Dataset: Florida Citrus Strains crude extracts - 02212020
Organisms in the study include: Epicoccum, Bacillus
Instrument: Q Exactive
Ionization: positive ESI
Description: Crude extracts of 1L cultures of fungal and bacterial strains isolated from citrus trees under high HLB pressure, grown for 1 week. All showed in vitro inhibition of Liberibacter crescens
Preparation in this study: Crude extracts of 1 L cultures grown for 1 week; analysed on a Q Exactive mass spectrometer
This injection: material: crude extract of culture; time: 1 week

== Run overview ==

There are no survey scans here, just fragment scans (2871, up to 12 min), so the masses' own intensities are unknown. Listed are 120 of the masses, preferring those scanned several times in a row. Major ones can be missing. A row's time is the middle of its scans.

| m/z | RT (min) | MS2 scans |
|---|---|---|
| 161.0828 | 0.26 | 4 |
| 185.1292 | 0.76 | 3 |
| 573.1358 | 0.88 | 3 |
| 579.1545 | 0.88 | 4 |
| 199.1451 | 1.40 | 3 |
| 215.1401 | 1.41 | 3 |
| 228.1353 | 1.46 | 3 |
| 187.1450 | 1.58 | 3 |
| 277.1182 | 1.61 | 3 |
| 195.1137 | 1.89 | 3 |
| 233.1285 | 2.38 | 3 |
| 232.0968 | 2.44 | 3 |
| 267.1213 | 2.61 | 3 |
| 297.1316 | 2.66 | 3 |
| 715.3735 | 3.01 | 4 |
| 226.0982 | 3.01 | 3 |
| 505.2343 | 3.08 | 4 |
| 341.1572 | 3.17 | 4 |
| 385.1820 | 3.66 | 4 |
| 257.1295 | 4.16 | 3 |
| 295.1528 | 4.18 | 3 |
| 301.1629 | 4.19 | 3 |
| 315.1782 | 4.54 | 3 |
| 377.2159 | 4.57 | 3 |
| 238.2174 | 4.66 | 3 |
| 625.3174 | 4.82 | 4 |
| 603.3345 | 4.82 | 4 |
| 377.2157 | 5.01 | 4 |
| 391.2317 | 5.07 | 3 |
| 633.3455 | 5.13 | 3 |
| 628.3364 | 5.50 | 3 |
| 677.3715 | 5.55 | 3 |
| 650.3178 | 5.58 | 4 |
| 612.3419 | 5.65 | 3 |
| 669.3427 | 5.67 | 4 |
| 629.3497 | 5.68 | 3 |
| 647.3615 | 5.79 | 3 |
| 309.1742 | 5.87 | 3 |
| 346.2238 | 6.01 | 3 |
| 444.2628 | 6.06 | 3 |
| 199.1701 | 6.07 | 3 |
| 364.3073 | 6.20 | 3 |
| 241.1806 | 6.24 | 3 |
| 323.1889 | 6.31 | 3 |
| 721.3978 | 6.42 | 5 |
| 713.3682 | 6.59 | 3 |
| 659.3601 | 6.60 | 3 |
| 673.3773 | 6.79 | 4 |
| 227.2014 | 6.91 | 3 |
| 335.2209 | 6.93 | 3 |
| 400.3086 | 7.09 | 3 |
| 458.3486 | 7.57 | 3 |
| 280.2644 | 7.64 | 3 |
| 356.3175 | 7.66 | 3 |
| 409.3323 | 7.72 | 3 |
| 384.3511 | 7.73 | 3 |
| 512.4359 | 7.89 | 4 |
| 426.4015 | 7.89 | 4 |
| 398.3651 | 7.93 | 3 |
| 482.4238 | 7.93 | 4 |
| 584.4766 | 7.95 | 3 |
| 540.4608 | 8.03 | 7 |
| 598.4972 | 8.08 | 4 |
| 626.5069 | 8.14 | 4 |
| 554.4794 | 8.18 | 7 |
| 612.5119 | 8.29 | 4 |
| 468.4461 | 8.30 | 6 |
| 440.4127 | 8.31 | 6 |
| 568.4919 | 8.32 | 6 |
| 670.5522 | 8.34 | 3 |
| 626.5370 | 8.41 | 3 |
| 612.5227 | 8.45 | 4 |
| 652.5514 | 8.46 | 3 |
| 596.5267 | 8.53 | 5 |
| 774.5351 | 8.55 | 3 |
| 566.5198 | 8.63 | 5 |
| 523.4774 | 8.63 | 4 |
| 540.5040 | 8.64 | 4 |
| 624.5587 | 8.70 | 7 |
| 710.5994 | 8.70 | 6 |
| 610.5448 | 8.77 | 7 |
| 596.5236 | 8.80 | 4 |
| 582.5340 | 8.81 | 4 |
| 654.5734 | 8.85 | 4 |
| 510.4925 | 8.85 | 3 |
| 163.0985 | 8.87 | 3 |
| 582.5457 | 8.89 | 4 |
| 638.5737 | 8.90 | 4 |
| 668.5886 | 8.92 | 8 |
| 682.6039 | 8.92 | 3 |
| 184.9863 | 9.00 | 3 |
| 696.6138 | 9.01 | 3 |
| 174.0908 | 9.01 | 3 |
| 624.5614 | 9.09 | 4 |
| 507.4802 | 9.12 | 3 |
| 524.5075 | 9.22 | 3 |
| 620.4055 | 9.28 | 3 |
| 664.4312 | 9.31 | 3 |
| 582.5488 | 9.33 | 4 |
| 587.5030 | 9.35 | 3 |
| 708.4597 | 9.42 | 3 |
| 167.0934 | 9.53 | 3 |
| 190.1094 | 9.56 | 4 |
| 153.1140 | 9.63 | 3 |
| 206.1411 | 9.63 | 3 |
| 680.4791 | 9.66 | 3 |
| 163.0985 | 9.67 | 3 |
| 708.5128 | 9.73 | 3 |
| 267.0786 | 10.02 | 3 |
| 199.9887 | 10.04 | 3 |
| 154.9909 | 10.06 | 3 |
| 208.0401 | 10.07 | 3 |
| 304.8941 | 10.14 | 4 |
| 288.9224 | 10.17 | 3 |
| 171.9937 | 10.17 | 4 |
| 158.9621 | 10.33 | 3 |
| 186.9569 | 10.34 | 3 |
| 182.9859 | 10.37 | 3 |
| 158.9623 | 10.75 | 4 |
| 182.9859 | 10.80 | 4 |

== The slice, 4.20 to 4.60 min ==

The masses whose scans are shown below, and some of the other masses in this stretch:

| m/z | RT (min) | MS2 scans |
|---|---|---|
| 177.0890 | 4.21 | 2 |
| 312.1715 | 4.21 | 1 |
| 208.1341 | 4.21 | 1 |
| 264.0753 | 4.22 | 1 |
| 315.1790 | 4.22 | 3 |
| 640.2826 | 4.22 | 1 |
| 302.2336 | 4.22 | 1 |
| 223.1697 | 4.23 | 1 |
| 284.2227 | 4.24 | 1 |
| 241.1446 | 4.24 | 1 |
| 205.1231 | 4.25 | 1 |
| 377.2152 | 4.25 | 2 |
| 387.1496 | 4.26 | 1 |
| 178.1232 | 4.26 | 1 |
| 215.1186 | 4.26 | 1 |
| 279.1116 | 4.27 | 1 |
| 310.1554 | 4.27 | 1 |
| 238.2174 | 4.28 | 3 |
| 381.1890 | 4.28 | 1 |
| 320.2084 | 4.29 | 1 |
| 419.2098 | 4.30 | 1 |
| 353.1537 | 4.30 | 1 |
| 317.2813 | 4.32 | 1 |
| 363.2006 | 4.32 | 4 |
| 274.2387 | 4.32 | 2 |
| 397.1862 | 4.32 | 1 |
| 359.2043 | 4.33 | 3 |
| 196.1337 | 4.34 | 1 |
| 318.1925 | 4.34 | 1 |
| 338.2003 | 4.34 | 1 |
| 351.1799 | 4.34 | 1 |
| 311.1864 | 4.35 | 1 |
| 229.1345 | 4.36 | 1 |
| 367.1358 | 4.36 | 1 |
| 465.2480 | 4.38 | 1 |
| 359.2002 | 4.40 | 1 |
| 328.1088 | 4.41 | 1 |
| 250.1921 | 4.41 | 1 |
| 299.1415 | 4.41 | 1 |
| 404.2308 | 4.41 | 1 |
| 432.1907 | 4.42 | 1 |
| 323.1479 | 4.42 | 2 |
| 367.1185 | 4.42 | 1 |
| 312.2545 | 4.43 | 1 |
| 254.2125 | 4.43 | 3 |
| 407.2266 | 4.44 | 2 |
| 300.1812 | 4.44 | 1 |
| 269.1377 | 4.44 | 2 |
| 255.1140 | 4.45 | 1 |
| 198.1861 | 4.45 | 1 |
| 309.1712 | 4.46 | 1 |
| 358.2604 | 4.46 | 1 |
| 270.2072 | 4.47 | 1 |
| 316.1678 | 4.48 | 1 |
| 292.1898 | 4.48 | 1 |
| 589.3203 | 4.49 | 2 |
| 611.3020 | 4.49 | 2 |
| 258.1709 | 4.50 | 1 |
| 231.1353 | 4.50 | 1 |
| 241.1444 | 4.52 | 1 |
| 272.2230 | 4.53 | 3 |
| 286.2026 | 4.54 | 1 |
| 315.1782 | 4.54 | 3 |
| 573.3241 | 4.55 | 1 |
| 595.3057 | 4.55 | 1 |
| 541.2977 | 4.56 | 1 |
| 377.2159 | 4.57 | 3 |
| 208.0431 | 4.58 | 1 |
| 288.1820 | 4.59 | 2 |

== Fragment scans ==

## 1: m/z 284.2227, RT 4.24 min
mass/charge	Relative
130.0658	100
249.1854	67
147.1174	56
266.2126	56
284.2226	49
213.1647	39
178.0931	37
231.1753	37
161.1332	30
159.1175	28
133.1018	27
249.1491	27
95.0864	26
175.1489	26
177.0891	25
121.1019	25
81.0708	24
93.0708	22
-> Composition C16H30NO3+; not identified further.
Assigned peaks: 81.0708: C6H9+ | 93.0708: C7H9+ | 95.0864: C7H11+ | 121.1019: C9H13+ | 133.1018: C10H13+ | 147.1174: C11H15+ | 175.1489: C13H19+ | 213.1647: C16H21+ | 231.1753: C16H23O+ (2 H2O + NH3 lost) | 249.1854: C16H25O2+ (H2O + NH3 lost) | 266.2126: C16H28NO2+ (H2O lost) | 284.2226: precursor

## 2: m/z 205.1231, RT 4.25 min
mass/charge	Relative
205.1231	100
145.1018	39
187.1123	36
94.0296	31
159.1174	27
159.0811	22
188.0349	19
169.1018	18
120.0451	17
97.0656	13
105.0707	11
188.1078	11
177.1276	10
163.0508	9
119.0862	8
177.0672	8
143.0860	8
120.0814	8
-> Mass differences fit H2O to 187.1123, CH2O2 to 159.1174, C2H6O to 159.0811, C2H4O2 to 145.1018. Fragments with one fitting formula: 159.1174 C12H15+, 145.1018 C11H13+, 143.0860 C11H11+, 119.0862 C9H11+, 105.0707 C8H9+, 97.0656 C6H9O+.

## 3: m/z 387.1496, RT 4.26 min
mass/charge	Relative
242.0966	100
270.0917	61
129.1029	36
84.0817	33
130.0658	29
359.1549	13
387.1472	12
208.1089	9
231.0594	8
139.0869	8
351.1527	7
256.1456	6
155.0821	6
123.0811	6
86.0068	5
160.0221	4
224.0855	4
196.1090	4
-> Mass differences fit CO to 359.1549. Ranked ion formulas (unconfirmed): C19H23N4O3S+ 0.76. Top candidate: [M+H]+ of C19H22N4O3S. Assuming C19H23N4O3S+: assigned ions: 359.1549 C18H23N4O2S+, 270.0917 C11H16N3O3S+, 256.1456 C15H18N3O+, 231.0594 C12H11N2OS+, 208.1089 C10H14N3O2+, 160.0221 C9H6NS+, 155.0821 C7H11N2O2+, 139.0869 C7H11N2O+, 130.0658 C9H8N+, 129.1029 C6H13N2O+, 123.0811 C8H11O+, 86.0068 C3H4NS+, 84.0817 C5H10N+.

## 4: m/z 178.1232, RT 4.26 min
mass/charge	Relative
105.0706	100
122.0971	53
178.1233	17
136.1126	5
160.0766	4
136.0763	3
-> C11H16NO+; most likely C11H15NO as [M+H]+. No structure assigned.
Assigned peaks: 105.0706: C8H9+ (C3H7NO lost) | 122.0971: C8H12N+ (C3H4O lost) | 136.1126: C9H14N+ (C2H2O lost) | 178.1233: precursor

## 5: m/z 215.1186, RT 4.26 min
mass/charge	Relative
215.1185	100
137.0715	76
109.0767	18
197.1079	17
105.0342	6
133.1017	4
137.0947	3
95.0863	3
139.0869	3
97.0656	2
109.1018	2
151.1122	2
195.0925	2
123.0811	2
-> C13H15N2O+; most likely C13H14N2O as [M+H]+. No structure assigned.
Assigned peaks: 105.0342: C7H5O+ | 109.0767: C6H9N2+ | 133.1017: C10H13+ (C3H2N2O lost) | 137.0715: C7H9N2O+ (C6H6 lost) | 197.1079: C13H13N2+ (H2O lost) | 215.1185: precursor
Chance of each structure for C13H14N2O [M+H]+: Butrepyrazinone, Cc1nc(Cc2ccccc2)c(=O)[nH]c1C: 36% | 6-benzyl-3,5-dimethyl-1H-pyrazin-2-one, Cc1nc(C)c(=O)[nH]c1Cc1ccccc1: 4% | something else: 60%

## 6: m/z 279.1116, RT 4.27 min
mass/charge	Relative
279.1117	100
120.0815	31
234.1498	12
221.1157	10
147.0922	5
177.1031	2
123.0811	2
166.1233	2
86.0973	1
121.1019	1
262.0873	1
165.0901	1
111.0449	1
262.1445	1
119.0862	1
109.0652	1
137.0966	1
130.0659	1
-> C15H16N2NaO2+; most likely C15H16N2O2 as [M+Na]+. No structure assigned. This ion alone may not settle the call.
Assigned peaks: 86.0973: C5H12N+ | 120.0815: C8H10N+ | 121.1019: C9H13+ | 123.0811: C8H11O+ | 147.0922: C9H11N2+ | 177.1031: C10H13N2O+ | 279.1117: precursor

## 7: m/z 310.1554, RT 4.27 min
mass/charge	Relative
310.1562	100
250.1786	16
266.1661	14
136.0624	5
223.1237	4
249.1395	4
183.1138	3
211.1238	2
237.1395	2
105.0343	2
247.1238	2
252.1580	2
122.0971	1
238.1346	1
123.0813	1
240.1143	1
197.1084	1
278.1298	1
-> Mass differences fit CO2 to 266.1661. Fragments with one fitting formula: 136.0624 C5H6N5+, 123.0813 C8H11O+, 122.0971 C8H12N+. Often a marker: 136.0624 (protonated adenine); isomers are possible.

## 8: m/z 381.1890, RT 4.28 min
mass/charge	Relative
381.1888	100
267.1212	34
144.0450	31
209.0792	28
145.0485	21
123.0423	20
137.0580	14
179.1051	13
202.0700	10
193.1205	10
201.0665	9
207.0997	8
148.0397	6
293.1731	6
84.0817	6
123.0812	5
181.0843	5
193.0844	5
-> Fragments with one fitting formula: 123.0812 C8H11O+, 84.0817 C5H10N+. Often a marker: 84.0817 (lysine or pipecolate immonium); isomers are possible.

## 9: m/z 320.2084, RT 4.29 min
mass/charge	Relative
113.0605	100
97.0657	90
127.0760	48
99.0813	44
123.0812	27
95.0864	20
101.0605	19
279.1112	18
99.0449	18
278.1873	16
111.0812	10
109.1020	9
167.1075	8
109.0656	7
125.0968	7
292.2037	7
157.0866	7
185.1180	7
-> C15H30NO6+; most likely C15H26O6 as [M+NH4]+. No structure assigned.
Assigned peaks: 95.0864: C7H11+ | 97.0657: C6H9O+ | 99.0449: C5H7O2+ | 99.0813: C6H11O+ | 101.0605: C5H9O2+ | 109.0656: C7H9O+ | 109.1020: C8H13+ | 111.0812: C7H11O+ | 113.0605: C6H9O2+ | 123.0812: C8H11O+ | 125.0968: C8H13O+ | 127.0760: C7H11O2+ | 157.0866: C8H13O3+ | 167.1075: C10H15O2+ | 185.1180: C10H17O3+
Chance of each structure for C15H26O6 [M+NH4]+: CC1(C)OCC(C2OC(C)(C)OC2C2COC(C)(C)O2)O1: 21% | something else: 79%

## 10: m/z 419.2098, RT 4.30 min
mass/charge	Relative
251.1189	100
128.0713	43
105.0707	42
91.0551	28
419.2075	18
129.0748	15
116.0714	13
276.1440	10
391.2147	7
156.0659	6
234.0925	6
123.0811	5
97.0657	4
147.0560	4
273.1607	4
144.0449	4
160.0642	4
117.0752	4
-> Best ion formula, uncertain: C24H27N4O3+.
Assigned peaks: 91.0551: C7H7+ | 97.0657: C6H9O+ | 105.0707: C8H9+ | 116.0714: C5H10NO2+ | 123.0811: C8H11O+ | 128.0713: C6H10NO2+ | 147.0560: C8H7N2O+ | 156.0659: C7H10NO3+ | 234.0925: C16H12NO+ | 251.1189: C16H15N2O+ | 273.1607: C16H21N2O2+ | 391.2147: C23H27N4O2+ (CO lost) | 419.2075: precursor

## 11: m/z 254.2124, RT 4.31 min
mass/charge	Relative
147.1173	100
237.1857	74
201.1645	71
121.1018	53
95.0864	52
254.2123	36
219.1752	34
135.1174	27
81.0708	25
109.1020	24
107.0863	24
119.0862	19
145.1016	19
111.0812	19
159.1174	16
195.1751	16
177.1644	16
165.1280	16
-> Composition C15H28NO2+; not identified further.
Assigned peaks: 81.0708: C6H9+ | 95.0864: C7H11+ | 107.0863: C8H11+ | 109.1020: C8H13+ | 111.0812: C7H11O+ | 119.0862: C9H11+ | 121.1018: C9H13+ | 135.1174: C10H15+ | 159.1174: C12H15+ | 165.1280: C11H17O+ (C4H11NO lost) | 177.1644: C13H21+ (C2H7NO2 lost) | 195.1751: C13H23O+ (C2H5NO lost) | 201.1645: C15H21+ (2 H2O + NH3 lost) | 219.1752: C15H23O+ (H2O + NH3 lost) | 237.1857: C15H25O2+ (NH3 lost) | 254.2123: precursor

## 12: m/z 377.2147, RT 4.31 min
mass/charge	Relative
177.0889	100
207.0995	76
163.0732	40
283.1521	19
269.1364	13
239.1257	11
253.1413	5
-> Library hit: COCN(CO)c1nc(N(COC)COC)nc(N(COC)COC)n1; C14H28N6O6; [M+H]+.
Assigned peaks: 163.0732: C6H7N6+ | 177.0889: C7H9N6+ | 239.1257: C8H19N2O6+ | 253.1413: C9H21N2O6+ | 283.1521: C11H19N6O3+

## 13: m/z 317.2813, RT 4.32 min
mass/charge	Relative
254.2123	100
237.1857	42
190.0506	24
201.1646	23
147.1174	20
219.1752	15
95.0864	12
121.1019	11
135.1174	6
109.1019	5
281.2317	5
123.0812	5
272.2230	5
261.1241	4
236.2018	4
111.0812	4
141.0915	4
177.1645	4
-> Fragments with one fitting formula: 95.0864 C7H11+.

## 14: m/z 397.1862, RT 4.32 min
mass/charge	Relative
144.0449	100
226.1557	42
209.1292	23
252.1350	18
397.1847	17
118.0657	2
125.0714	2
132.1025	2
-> Ranked ion formulas (unconfirmed): C19H26N4NaO4+ 0.12.

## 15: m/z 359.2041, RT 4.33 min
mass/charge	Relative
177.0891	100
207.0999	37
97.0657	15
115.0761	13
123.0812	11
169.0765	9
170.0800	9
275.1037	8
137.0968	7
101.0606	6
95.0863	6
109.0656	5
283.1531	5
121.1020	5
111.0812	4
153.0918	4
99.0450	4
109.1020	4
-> Best ion formula, uncertain: C14H27N6O5+. This scan alone may not settle the call.
Assigned peaks: 95.0863: C7H11+ | 97.0657: C6H9O+ | 101.0606: C5H9O2+ | 109.0656: C7H9O+ | 111.0812: C7H11O+ | 115.0761: C6H11O2+ | 121.1020: C9H13+ | 123.0812: C8H11O+ | 137.0968: C9H13O+ | 169.0765: C11H9N2+ | 177.0891: C7H9N6+ | 283.1531: C11H19N6O3+ (C3H8O2 lost)

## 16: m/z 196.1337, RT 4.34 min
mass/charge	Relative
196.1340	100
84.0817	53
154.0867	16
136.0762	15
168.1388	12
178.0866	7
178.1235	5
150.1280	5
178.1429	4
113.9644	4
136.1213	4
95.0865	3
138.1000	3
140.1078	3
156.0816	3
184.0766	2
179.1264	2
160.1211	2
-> Composition C11H18NO2+; not identified further.
Assigned peaks: 84.0817: C5H10N+ | 95.0865: C7H11+ | 136.0762: C8H10NO+ (C3H8O lost) | 140.1078: C8H14NO+ (C3H4O lost) | 150.1280: C10H16N+ (CH2O2 lost) | 154.0867: C8H12NO2+ (C3H6 lost) | 168.1388: C10H18NO+ (CO lost) | 178.1235: C11H16NO+ (H2O lost) | 196.1340: precursor

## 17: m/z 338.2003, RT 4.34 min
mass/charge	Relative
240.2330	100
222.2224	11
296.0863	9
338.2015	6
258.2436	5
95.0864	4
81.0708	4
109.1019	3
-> Ranked ion formulas (unconfirmed): C15H32NO5S+ 0.65. Top candidate: [M+H]+ of C15H31NO5S. Assuming C15H32NO5S+: assigned ions: 258.2436 C15H32NO2+, 240.2330 C15H30NO+, 95.0864 C7H11+.

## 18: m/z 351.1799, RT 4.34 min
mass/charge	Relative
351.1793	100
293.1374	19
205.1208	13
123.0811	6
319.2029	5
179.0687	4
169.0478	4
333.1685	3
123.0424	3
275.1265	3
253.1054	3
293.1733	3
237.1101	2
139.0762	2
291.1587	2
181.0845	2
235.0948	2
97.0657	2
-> Best ion formula, uncertain: C17H28NaO6+.
Assigned peaks: 97.0657: C6H9O+ | 123.0424: C5H8NaO2+ | 123.0811: C8H11O+ | 139.0762: C8H11O2+ | 169.0478: C6H10NaO4+ | 179.0687: C8H12NaO3+ | 181.0845: C8H14NaO3+ | 205.1208: C11H18NaO2+ | 235.0948: C11H16NaO4+ | 237.1101: C11H18NaO4+ | 253.1054: C11H18NaO5+ (C6H10O lost) | 275.1265: C14H20NaO4+ (C3H8O2 lost) | 291.1587: C15H24NaO4+ (C2H4O2 lost) | 293.1374: C14H22NaO5+ (C3H6O lost) | 293.1733: C15H26NaO4+ (C2H2O2 lost) | 333.1685: C17H26NaO5+ (H2O lost) | 351.1793: precursor

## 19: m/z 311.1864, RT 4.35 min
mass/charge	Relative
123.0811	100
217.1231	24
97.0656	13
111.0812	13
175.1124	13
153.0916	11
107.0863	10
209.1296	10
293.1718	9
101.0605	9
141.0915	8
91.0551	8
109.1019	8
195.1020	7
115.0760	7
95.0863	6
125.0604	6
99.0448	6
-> Best ion formula, uncertain: C17H27O5+. This spectrum alone may not be enough to confirm it.
Assigned peaks: 91.0551: C7H7+ | 95.0863: C7H11+ | 97.0656: C6H9O+ | 99.0448: C5H7O2+ | 101.0605: C5H9O2+ | 107.0863: C8H11+ | 109.1019: C8H13+ | 111.0812: C7H11O+ | 115.0760: C6H11O2+ | 123.0811: C8H11O+ | 125.0604: C7H9O2+ | 141.0915: C8H13O2+ | 153.0916: C9H13O2+ | 175.1124: C12H15O+ | 195.1020: C11H15O3+ | 217.1231: C14H17O2+

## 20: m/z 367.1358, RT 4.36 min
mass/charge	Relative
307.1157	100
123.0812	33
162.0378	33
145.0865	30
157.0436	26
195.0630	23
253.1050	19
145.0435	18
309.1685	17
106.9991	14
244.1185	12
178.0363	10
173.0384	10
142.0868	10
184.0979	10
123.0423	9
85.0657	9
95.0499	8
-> Mass differences fit C2H4O2 to 307.1157. Fragments with one fitting formula: 145.0865 C7H13O3+, 142.0868 C7H12NO2+, 123.0812 C8H11O+, 95.0499 C6H7O+, 85.0657 C5H9O+. Ranked ion formulas (unconfirmed): C14H27N2O5S2+ 0.14.

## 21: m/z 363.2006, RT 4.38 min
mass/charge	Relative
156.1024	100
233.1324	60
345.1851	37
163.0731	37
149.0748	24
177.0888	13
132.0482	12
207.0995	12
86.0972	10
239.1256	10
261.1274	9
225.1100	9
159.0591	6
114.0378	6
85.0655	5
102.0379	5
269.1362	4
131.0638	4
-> C13H27N6O6+; most likely C13H26N6O6 as [M+H]+. No structure assigned. Likely class: Organonitrogen compounds. This scan alone may not settle the call.
Assigned peaks: 85.0655: C5H9O+ | 86.0972: C5H12N+ | 156.1024: C8H14NO2+ | 207.0995: C7H15N2O5+ | 225.1100: C7H17N2O6+ | 239.1256: C8H19N2O6+
Chance of each structure for C13H26N6O6 [M+H]+: COCN(CO)c1nc(N(CO)COC)nc(N(COC)COC)n1: 38% | COCN(COC)c1nc(N(CO)CO)nc(N(COC)COC)n1: 17% | COCN(CO)c1nc(N(COC)COC)nc(N(CO)C(C)O)n1: 3% | something else: 42%

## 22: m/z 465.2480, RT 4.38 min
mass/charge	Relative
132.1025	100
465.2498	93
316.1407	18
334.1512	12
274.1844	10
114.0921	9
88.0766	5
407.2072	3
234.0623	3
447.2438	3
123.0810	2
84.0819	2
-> Fragments with one fitting formula: 132.1025 C6H14NO2+, 114.0921 C6H12NO+.

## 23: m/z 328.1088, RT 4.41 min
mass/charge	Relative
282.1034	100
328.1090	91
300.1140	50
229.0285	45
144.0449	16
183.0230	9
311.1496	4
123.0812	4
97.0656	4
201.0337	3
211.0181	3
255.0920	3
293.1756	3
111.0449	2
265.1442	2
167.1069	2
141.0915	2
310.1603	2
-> C20H14N3O2+; most likely C20H13N3O2 as [M+H]+. No structure assigned.
Assigned peaks: 144.0449: C9H6NO+ | 282.1034: C19H12N3+ (CH2O2 lost) | 300.1140: C19H14N3O+ (CO lost) | 328.1090: precursor
Chance of each structure for C20H13N3O2 [M+H]+: 1-(1H-indol-3-yl)-9H-pyrido[3,4-b]indole-3-carboxylic acid, O=C(O)c1cc2c([nH]c3ccccc32)c(-c2c[nH]c3ccccc23)n1: 48% | 1,3-bis(1H-indol-3-yl)pyrrole-2,5-dione, O=C1C=C(c2c[nH]c3ccccc23)C(=O)N1c1c[nH]c2ccccc12: 13% | Bisindolylmaleimide, O=C1N=C(O)C(c2c[nH]c3ccccc23)=C1c1c[nH]c2ccccc12: 8% | 1-(1H-indol-5-yl)-9H-pyrido[3,4-b]indole-3-carboxylic acid, O=C(O)c1cc2c([nH]c3ccccc32)c(-c2ccc3[nH]ccc3c2)n1: 6% | something else: 25%

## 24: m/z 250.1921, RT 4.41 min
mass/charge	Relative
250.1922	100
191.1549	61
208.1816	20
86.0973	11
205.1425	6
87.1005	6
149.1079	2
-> C14H24N3O+; most likely C14H23N3O as [M+H]+. No structure assigned.
Assigned peaks: 86.0973: C5H12N+ | 191.1549: C12H19N2+ (C2H5NO lost) | 208.1816: C12H22N3+ (C2H2O lost) | 250.1922: precursor
Chance of each structure for C14H23N3O [M+H]+: CC(=O)NCCCCCc1nc(C)c(C)nc1C (in silico): 15% | something else: 85%

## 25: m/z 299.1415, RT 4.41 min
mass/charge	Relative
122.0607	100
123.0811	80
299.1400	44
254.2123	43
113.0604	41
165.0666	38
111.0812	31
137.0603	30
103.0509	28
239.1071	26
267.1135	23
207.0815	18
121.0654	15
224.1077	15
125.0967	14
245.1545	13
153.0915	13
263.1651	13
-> Mass differences fit HCl to 263.1651. Fragments with one fitting formula: 125.0967 C8H13O+, 123.0811 C8H11O+, 122.0607 C7H8NO+, 121.0654 C8H9O+, 113.0604 C6H9O2+, 111.0812 C7H11O+, 103.0509 C3H7N2O2+.

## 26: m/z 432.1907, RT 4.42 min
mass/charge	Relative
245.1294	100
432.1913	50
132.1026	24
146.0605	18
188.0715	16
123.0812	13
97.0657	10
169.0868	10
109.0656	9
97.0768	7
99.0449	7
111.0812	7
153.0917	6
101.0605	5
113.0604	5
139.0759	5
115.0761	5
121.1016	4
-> Fragments with one fitting formula: 132.1026 C6H14NO2+, 123.0812 C8H11O+, 113.0604 C6H9O2+, 111.0812 C7H11O+, 109.0656 C7H9O+, 101.0605 C5H9O2+, 99.0449 C5H7O2+, 97.0768 C5H9N2+, 97.0657 C6H9O+. Ranked ion formulas (unconfirmed): C23H27N3NaO4+ 0.11.

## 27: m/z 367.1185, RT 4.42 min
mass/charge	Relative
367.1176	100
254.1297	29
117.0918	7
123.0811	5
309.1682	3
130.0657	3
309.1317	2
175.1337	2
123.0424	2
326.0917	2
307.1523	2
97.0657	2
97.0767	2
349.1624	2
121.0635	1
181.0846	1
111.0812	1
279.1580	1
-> Best ion formula, uncertain: C21H19O6+. This spectrum alone may not be enough to confirm it.

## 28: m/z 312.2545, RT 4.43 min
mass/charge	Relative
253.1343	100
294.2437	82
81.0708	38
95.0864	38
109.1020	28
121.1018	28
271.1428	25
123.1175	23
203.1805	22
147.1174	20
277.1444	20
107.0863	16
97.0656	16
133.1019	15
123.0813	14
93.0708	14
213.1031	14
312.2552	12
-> Best ion formula, uncertain: C18H34NO3+.
Assigned peaks: 81.0708: C6H9+ | 93.0708: C7H9+ | 95.0864: C7H11+ | 97.0656: C6H9O+ | 107.0863: C8H11+ | 109.1020: C8H13+ | 121.1018: C9H13+ | 123.0813: C8H11O+ | 123.1175: C9H15+ | 133.1019: C10H13+ | 147.1174: C11H15+ | 203.1805: C15H23+ | 294.2437: C18H32NO2+ (H2O lost) | 312.2552: precursor

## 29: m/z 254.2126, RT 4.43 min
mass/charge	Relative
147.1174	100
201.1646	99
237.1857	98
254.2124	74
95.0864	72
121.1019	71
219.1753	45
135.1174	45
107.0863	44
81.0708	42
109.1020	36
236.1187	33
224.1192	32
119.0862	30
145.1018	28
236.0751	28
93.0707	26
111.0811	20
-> Composition C15H28NO2+; not identified further.
Assigned peaks: 81.0708: C6H9+ | 93.0707: C7H9+ | 95.0864: C7H11+ | 107.0863: C8H11+ | 109.1020: C8H13+ | 111.0811: C7H11O+ | 119.0862: C9H11+ | 121.1019: C9H13+ | 135.1174: C10H15+ | 201.1646: C15H21+ (2 H2O + NH3 lost) | 219.1753: C15H23O+ (H2O + NH3 lost) | 237.1857: C15H25O2+ (NH3 lost) | 254.2124: precursor

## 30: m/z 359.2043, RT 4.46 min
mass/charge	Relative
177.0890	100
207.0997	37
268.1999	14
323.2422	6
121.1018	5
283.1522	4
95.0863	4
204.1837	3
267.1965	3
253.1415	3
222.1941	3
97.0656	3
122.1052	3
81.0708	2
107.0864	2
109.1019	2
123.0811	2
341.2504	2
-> Best ion formula, uncertain: C14H27N6O5+. This scan alone may not settle the call.
Assigned peaks: 121.1018: C9H13+ | 177.0890: C7H9N6+

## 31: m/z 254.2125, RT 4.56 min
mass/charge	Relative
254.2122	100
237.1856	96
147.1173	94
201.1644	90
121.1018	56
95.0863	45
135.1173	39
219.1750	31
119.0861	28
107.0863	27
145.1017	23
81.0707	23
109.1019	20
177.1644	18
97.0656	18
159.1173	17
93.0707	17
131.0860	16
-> Composition C15H28NO2+; not identified further.
Assigned peaks: 81.0707: C6H9+ | 93.0707: C7H9+ | 95.0863: C7H11+ | 97.0656: C6H9O+ | 107.0863: C8H11+ | 109.1019: C8H13+ | 119.0861: C9H11+ | 121.1018: C9H13+ | 131.0860: C10H11+ | 135.1173: C10H15+ | 159.1173: C12H15+ | 177.1644: C13H21+ (C2H7NO2 lost) | 201.1644: C15H21+ (2 H2O + NH3 lost) | 219.1750: C15H23O+ (H2O + NH3 lost) | 237.1856: C15H25O2+ (NH3 lost) | 254.2122: precursor

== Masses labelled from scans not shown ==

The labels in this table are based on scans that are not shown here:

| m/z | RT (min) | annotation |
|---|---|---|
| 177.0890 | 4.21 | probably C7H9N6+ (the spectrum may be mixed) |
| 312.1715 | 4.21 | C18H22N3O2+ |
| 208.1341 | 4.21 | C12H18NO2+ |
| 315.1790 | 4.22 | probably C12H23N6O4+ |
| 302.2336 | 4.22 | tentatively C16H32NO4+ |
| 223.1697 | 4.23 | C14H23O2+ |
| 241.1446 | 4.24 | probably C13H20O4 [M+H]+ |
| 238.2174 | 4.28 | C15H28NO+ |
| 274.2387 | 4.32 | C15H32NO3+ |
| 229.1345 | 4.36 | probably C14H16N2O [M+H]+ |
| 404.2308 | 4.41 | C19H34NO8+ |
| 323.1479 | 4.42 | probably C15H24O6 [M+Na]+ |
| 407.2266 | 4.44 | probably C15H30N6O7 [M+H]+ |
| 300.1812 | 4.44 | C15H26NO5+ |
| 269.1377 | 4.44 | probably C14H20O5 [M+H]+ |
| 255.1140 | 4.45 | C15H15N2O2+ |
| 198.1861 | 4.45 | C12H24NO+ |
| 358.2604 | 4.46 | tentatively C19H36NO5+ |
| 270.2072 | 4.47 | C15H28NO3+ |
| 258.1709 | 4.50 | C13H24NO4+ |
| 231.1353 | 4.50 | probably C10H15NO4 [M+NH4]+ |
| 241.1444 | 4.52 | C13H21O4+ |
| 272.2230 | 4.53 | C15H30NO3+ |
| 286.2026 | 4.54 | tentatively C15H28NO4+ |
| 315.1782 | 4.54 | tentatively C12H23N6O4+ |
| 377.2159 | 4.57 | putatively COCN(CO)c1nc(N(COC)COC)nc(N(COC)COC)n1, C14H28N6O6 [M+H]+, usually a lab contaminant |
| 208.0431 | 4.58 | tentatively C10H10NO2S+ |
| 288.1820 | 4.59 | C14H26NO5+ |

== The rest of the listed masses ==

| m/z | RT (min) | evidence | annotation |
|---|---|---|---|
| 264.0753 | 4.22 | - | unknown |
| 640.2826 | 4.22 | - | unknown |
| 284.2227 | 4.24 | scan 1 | C16H30NO3+ |
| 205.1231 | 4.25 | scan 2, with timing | probably [M+H-2H2O]+ of the molecule that gives 241.1446 (C13H20O4) |
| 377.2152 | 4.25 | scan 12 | putatively COCN(CO)c1nc(N(COC)COC)nc(N(COC)COC)n1, C14H28N6O6 [M+H]+, usually a lab contaminant |
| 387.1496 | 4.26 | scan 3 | unknown |
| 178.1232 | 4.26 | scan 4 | probably C11H15NO [M+H]+ |
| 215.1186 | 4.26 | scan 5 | probably C13H14N2O [M+H]+ |
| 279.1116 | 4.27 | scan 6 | probably C15H16N2O2 [M+Na]+ |
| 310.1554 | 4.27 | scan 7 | unknown |
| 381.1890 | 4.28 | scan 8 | unknown |
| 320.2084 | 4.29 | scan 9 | probably C15H26O6 [M+NH4]+ |
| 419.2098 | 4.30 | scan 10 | tentatively C24H27N4O3+ |
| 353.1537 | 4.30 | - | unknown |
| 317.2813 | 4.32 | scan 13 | unknown |
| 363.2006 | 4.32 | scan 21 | probably C13H26N6O6 [M+H]+ |
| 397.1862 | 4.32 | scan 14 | unknown |
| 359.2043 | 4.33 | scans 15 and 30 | tentatively C14H27N6O5+ |
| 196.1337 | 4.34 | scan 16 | C11H18NO2+ |
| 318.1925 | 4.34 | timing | probably [M+NH4]+ of the molecule that gives 323.1479 (C15H24O6) |
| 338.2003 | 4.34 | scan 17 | unknown |
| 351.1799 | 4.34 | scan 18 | tentatively C17H28NaO6+ |
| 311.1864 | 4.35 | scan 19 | tentatively C17H27O5+ |
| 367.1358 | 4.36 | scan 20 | unknown |
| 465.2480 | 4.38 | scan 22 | unknown |
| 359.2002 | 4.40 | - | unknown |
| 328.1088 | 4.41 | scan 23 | probably C20H13N3O2 [M+H]+ |
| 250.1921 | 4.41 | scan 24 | probably C14H23N3O [M+H]+ |
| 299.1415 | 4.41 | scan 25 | unknown |
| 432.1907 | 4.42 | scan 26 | unknown |
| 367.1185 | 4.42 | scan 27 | tentatively C21H19O6+ |
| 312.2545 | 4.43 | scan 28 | tentatively C18H34NO3+ |
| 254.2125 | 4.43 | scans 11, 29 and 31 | C15H28NO2+ |
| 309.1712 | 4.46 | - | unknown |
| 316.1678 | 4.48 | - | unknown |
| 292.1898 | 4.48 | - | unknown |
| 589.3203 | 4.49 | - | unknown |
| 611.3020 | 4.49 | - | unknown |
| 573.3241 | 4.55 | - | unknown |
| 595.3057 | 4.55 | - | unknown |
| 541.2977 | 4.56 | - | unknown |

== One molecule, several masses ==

- At 4.24 min, 2 masses probably come from one molecule, C13H20O4: 241.1446 [M+H]+ and 205.1231 [M+H-2H2O]+.
- At 4.42 min, 2 masses probably come from one molecule, C15H24O6: 323.1479 [M+Na]+ and 318.1925 [M+NH4]+.